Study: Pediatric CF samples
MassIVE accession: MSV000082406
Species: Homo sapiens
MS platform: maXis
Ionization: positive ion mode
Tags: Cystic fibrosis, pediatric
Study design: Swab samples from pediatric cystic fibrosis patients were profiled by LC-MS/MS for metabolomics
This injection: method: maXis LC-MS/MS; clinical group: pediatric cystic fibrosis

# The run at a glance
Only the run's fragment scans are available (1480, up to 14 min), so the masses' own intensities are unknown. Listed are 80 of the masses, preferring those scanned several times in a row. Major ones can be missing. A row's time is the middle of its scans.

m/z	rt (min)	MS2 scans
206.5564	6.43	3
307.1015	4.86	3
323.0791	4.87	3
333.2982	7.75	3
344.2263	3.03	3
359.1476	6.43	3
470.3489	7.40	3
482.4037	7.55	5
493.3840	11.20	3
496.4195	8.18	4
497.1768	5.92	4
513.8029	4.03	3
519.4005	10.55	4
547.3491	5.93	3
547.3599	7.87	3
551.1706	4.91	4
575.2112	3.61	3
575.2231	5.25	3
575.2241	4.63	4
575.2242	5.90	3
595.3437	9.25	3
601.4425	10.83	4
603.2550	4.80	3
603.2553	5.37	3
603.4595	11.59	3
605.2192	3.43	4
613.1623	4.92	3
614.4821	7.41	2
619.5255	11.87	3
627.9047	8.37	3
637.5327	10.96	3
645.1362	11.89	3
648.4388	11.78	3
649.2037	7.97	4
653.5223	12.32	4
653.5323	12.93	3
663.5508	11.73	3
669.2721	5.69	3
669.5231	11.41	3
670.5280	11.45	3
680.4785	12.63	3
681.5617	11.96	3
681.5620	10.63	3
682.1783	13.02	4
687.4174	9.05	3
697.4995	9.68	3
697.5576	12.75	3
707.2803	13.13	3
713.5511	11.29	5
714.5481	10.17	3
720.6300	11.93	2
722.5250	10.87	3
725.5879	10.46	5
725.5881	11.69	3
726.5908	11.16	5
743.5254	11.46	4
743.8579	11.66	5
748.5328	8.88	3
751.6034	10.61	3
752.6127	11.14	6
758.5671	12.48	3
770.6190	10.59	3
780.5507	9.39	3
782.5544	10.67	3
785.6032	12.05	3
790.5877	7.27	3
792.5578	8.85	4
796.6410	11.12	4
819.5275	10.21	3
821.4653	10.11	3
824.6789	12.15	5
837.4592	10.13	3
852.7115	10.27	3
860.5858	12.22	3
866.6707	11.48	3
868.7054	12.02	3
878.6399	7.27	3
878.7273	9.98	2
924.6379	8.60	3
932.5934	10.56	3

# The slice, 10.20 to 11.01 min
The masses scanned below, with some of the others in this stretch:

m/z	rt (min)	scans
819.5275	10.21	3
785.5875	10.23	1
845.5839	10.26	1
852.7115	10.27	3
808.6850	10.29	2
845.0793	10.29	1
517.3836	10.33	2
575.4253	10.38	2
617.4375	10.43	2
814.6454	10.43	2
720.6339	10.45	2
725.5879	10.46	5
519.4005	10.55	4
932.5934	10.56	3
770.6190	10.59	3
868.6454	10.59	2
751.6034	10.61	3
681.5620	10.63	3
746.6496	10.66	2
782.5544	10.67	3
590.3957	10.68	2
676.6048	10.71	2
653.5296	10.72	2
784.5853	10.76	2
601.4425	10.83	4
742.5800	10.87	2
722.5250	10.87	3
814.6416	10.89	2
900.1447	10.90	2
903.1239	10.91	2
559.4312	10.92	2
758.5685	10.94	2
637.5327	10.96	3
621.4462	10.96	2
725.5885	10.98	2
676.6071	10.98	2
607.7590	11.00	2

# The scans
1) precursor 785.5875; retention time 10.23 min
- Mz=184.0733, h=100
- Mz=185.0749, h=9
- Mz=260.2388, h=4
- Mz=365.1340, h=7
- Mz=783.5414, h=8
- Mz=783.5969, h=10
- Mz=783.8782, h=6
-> Ion formula probably C44H83NO8P+. The selected precursor is its M+1 isotope peak. Confidence 0.65.

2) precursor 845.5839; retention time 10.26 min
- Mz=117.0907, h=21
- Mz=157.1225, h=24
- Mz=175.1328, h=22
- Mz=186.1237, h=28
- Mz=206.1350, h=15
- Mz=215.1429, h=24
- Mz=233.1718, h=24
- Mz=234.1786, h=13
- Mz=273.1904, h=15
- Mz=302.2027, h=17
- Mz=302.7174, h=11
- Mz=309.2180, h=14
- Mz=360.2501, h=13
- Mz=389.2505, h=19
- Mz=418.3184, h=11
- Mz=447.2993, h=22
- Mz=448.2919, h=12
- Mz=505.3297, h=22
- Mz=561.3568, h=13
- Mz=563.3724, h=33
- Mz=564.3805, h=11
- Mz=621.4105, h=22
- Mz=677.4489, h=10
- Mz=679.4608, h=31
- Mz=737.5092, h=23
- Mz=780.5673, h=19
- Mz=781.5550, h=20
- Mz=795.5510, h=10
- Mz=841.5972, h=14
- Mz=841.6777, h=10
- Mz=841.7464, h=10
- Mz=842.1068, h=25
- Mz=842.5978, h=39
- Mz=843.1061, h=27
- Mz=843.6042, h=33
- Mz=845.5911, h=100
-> Small ions: 157.1225 C9H17O2+, 117.0907 C6H13O2+. No confident formula. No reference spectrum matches.

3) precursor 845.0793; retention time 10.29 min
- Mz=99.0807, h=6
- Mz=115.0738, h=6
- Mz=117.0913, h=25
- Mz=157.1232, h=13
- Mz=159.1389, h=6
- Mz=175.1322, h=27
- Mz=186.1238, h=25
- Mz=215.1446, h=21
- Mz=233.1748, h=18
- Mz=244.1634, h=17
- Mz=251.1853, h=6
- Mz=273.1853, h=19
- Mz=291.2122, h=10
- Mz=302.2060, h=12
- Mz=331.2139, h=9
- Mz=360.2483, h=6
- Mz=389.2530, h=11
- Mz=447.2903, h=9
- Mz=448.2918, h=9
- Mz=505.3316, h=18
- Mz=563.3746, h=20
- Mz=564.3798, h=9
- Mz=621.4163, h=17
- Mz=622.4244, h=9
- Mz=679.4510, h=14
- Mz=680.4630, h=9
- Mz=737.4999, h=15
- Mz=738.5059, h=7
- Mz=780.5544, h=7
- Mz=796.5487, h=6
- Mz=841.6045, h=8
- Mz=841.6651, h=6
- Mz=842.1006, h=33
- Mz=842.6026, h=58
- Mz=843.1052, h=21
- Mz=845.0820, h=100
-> Small ions: 117.0913 C6H13O2+, 99.0807 C6H11O+. No confident formula. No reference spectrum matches.

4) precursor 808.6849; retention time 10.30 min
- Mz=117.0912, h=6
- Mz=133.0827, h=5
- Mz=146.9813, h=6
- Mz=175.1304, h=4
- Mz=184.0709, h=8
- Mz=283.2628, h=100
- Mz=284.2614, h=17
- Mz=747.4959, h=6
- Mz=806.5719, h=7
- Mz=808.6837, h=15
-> Tentatively CCCCCCCCCCCCCCCC(=O)OCCOCCOCCOCCOCCOCCOCCOCCOCCCCCCCCCCCCC or a related isomer (C45H90O10, [M+NH4]+). This scan alone may not settle the call. Confidence 0.70.
Peaks: m/z 808.6837 C45H94NO10+ precursor | m/z 283.2628 C18H35O2+ | m/z 117.0912 C6H13O2+

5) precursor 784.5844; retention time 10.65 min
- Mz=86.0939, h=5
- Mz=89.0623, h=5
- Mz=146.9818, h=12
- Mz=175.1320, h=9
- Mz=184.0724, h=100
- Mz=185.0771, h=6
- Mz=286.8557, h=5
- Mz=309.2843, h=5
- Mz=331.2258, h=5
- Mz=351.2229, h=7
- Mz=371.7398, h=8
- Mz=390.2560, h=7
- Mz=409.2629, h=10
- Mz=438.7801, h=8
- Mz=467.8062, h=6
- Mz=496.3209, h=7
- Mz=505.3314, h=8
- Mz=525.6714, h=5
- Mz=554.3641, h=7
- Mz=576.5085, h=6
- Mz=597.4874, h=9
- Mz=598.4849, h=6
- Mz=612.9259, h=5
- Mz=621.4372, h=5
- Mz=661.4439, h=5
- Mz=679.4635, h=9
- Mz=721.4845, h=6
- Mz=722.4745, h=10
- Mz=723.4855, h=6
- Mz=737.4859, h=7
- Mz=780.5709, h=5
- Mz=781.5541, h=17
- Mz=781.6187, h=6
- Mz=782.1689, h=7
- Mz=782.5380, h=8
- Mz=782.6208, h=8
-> Ion C44H83NO8P+, likely [M+H]+ of C44H82NO8P; structure open. Confidence 0.83.
Peaks: m/z 576.5085 C33H71NO4P+ | m/z 331.2258 C21H31O3+ | m/z 184.0724 C5H15NO4P+ | m/z 175.1320 C9H19O3+

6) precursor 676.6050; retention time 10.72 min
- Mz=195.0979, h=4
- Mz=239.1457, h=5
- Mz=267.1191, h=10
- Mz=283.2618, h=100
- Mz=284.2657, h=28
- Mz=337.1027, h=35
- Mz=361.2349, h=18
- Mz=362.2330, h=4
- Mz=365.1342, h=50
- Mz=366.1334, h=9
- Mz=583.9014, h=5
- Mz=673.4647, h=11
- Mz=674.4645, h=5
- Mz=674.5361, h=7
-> Tentatively CCCCCCCCCCCCCCCC(=O)OCCOCCOCCOCCOCCOCCCCCCCCCCCCC or a related isomer (C39H78O7, [M+NH4]+).

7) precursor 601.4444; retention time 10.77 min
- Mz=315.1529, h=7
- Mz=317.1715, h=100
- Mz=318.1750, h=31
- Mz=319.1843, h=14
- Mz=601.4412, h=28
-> Ion formula probably C37H61O6+. This scan alone may not settle the call. Some main peaks are unassigned, so the spectrum may be mixed.

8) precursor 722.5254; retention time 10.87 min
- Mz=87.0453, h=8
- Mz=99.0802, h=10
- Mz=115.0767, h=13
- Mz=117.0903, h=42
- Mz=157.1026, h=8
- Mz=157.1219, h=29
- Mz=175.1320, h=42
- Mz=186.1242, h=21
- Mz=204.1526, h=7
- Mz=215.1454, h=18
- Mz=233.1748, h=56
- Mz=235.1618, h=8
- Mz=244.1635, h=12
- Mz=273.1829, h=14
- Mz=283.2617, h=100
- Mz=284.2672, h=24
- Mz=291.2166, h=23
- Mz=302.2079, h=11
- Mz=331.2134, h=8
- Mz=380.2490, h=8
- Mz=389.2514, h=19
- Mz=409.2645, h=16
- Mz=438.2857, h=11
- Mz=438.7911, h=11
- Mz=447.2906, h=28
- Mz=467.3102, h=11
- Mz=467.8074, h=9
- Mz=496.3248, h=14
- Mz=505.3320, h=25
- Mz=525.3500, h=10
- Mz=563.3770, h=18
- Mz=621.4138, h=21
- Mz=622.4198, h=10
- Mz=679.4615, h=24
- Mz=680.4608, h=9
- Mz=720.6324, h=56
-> Small ions: 157.1219 C9H17O2+, 99.0802 C6H11O+. No confident formula. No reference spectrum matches.

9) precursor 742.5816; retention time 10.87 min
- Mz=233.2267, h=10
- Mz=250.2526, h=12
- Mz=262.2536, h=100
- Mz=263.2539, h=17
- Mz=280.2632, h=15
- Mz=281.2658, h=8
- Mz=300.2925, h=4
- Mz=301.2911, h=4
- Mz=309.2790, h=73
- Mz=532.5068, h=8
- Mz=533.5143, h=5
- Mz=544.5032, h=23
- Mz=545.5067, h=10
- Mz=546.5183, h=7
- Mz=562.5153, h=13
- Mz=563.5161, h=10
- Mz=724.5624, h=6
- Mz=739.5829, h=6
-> Composition C42H80NO9+; not identified further. Confidence 1.00.
Peaks: m/z 563.5161 C40H67O+ | m/z 562.5153 C36H68NO3+ | m/z 532.5068 C35H66NO2+ | m/z 309.2790 C20H37O2+ | m/z 280.2632 C18H34NO+ | m/z 250.2526 C17H32N+ | m/z 233.2267 C17H29+

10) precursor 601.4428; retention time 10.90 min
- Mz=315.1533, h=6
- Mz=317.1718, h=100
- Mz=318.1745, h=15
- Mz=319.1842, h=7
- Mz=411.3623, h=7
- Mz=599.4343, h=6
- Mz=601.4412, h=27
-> Ion formula probably C37H61O6+. This scan alone may not settle the call.

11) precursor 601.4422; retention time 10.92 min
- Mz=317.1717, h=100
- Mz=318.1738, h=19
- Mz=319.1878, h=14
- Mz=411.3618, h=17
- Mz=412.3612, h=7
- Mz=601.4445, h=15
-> Ion formula probably C37H61O6+. This scan alone may not settle the call.

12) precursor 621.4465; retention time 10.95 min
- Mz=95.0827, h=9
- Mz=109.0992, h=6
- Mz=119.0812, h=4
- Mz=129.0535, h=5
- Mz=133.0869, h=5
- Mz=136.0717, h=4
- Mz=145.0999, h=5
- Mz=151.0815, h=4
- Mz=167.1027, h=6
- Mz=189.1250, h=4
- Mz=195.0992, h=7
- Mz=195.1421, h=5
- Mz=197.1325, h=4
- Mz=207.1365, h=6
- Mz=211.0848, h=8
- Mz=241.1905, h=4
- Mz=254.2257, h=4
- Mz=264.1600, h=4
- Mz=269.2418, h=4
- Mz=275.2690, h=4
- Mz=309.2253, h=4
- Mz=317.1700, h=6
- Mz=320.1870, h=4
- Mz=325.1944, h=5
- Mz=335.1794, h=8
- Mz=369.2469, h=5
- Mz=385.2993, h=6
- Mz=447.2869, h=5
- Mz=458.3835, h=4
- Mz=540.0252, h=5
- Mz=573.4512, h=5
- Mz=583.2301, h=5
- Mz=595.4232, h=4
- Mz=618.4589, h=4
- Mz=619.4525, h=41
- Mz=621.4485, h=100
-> Ion formula probably C38H62NaO5+. Another ion of the same compound would help confirm this.

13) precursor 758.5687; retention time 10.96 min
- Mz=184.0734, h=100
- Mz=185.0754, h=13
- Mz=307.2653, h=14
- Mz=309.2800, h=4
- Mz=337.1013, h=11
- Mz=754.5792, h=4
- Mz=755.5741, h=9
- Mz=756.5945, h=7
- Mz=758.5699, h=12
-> Lipid: PC 34:2 (C42H80NO8P, [M+H]+).
Peaks: m/z 758.5699 C42H81NO8P+ precursor | m/z 184.0734 C5H15NO4P+

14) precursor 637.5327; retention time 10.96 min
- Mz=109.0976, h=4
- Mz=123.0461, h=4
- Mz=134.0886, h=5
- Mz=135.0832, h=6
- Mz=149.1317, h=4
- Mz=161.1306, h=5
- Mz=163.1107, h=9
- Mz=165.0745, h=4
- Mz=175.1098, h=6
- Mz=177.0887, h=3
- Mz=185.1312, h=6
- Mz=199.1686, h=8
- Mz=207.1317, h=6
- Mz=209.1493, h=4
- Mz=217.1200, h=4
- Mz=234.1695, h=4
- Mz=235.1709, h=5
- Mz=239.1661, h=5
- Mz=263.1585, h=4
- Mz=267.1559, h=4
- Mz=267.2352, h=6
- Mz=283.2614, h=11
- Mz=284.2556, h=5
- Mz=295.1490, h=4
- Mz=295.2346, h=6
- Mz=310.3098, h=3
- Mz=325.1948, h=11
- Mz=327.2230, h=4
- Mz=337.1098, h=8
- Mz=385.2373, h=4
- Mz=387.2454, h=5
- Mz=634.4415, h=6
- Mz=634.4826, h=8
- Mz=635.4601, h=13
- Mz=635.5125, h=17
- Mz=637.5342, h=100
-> Ion formula probably C37H74NaO6+. Another ion of the same compound would help confirm this.

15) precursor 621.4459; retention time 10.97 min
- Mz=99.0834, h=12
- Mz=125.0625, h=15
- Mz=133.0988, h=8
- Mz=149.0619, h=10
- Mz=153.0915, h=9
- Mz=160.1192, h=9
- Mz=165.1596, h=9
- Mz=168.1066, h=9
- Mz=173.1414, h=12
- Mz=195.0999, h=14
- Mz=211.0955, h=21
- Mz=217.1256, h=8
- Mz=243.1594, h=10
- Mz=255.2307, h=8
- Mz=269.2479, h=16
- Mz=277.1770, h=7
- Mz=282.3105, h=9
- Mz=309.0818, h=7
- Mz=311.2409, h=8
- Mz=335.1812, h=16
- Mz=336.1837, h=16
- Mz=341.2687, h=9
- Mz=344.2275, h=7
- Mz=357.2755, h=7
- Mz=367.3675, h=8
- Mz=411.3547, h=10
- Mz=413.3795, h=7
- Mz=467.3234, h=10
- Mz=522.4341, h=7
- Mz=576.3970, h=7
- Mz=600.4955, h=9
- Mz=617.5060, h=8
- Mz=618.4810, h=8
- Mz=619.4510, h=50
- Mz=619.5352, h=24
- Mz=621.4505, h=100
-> Ion formula probably C38H62NaO5+. Another ion of the same compound would help confirm this.

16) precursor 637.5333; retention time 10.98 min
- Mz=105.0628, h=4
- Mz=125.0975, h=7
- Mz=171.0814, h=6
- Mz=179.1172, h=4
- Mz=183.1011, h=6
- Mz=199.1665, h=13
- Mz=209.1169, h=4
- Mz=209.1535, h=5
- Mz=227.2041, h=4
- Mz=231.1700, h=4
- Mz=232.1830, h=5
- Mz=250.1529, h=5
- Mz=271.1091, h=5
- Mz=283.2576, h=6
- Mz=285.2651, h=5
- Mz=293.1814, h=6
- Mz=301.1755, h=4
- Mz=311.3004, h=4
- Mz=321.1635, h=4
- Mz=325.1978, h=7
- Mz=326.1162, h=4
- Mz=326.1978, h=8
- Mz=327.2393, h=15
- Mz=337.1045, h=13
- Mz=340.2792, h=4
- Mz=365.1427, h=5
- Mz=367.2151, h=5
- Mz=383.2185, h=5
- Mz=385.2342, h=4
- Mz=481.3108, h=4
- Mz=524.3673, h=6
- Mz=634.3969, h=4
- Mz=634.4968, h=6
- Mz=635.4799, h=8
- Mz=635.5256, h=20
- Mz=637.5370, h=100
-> Ion formula probably C37H74NaO6+. Another ion of the same compound would help confirm this.

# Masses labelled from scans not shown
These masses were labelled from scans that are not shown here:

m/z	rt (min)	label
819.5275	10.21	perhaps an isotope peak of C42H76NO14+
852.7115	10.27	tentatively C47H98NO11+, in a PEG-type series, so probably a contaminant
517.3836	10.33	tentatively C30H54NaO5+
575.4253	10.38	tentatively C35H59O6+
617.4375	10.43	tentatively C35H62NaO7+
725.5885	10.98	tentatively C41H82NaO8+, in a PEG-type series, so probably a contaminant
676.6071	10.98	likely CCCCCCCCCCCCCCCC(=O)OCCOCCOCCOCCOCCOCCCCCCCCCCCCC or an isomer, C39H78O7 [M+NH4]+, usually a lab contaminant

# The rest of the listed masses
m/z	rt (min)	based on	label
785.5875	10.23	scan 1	perhaps an isotope peak of C44H83NO8P+
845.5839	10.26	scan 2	unknown
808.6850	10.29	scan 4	tentatively CCCCCCCCCCCCCCCC(=O)OCCOCCOCCOCCOCCOCCOCCOCCOCCCCCCCCCCCCC or an isomer, C45H90O10 [M+NH4]+, usually a lab contaminant
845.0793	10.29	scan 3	unknown
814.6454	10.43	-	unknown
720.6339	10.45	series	likely a PEG-type polymer or detergent, in a series with steps of C2H4O
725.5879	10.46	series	likely a PEG-type polymer or detergent, in a series with steps of C2H4O
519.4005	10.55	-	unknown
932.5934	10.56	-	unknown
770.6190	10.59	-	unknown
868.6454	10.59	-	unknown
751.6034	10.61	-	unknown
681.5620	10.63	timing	probably [M+Na]+ of the molecule that gives 676.6048 (C39H78O7), usually a lab contaminant
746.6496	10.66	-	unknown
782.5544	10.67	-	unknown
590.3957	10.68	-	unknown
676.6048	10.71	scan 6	tentatively CCCCCCCCCCCCCCCC(=O)OCCOCCOCCOCCOCCOCCCCCCCCCCCCC or an isomer, C39H78O7 [M+NH4]+, usually a lab contaminant
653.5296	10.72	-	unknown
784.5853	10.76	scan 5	probably C44H82NO8P [M+H]+
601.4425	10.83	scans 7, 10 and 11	tentatively C37H61O6+ (the spectrum may be mixed)
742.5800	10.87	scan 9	C42H80NO9+
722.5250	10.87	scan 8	unknown
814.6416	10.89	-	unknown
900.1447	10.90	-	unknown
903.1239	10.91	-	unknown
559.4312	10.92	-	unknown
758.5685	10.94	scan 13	PC 34:2, C42H80NO8P [M+H]+
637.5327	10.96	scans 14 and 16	tentatively C37H74NaO6+, in a PEG-type series, so probably a contaminant
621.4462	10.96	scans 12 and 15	tentatively C38H62NaO5+
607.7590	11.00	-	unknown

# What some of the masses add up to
- At 10.71 min, 2 masses probably come from one molecule, tentatively CCCCCCCCCCCCCCCC(=O)OCCOCCOCCOCCOCCOCCCCCCCCCCCCC or an isomer (C39H78O7), usually a lab contaminant: 676.6048 [M+NH4]+ and 681.5620 [M+Na]+.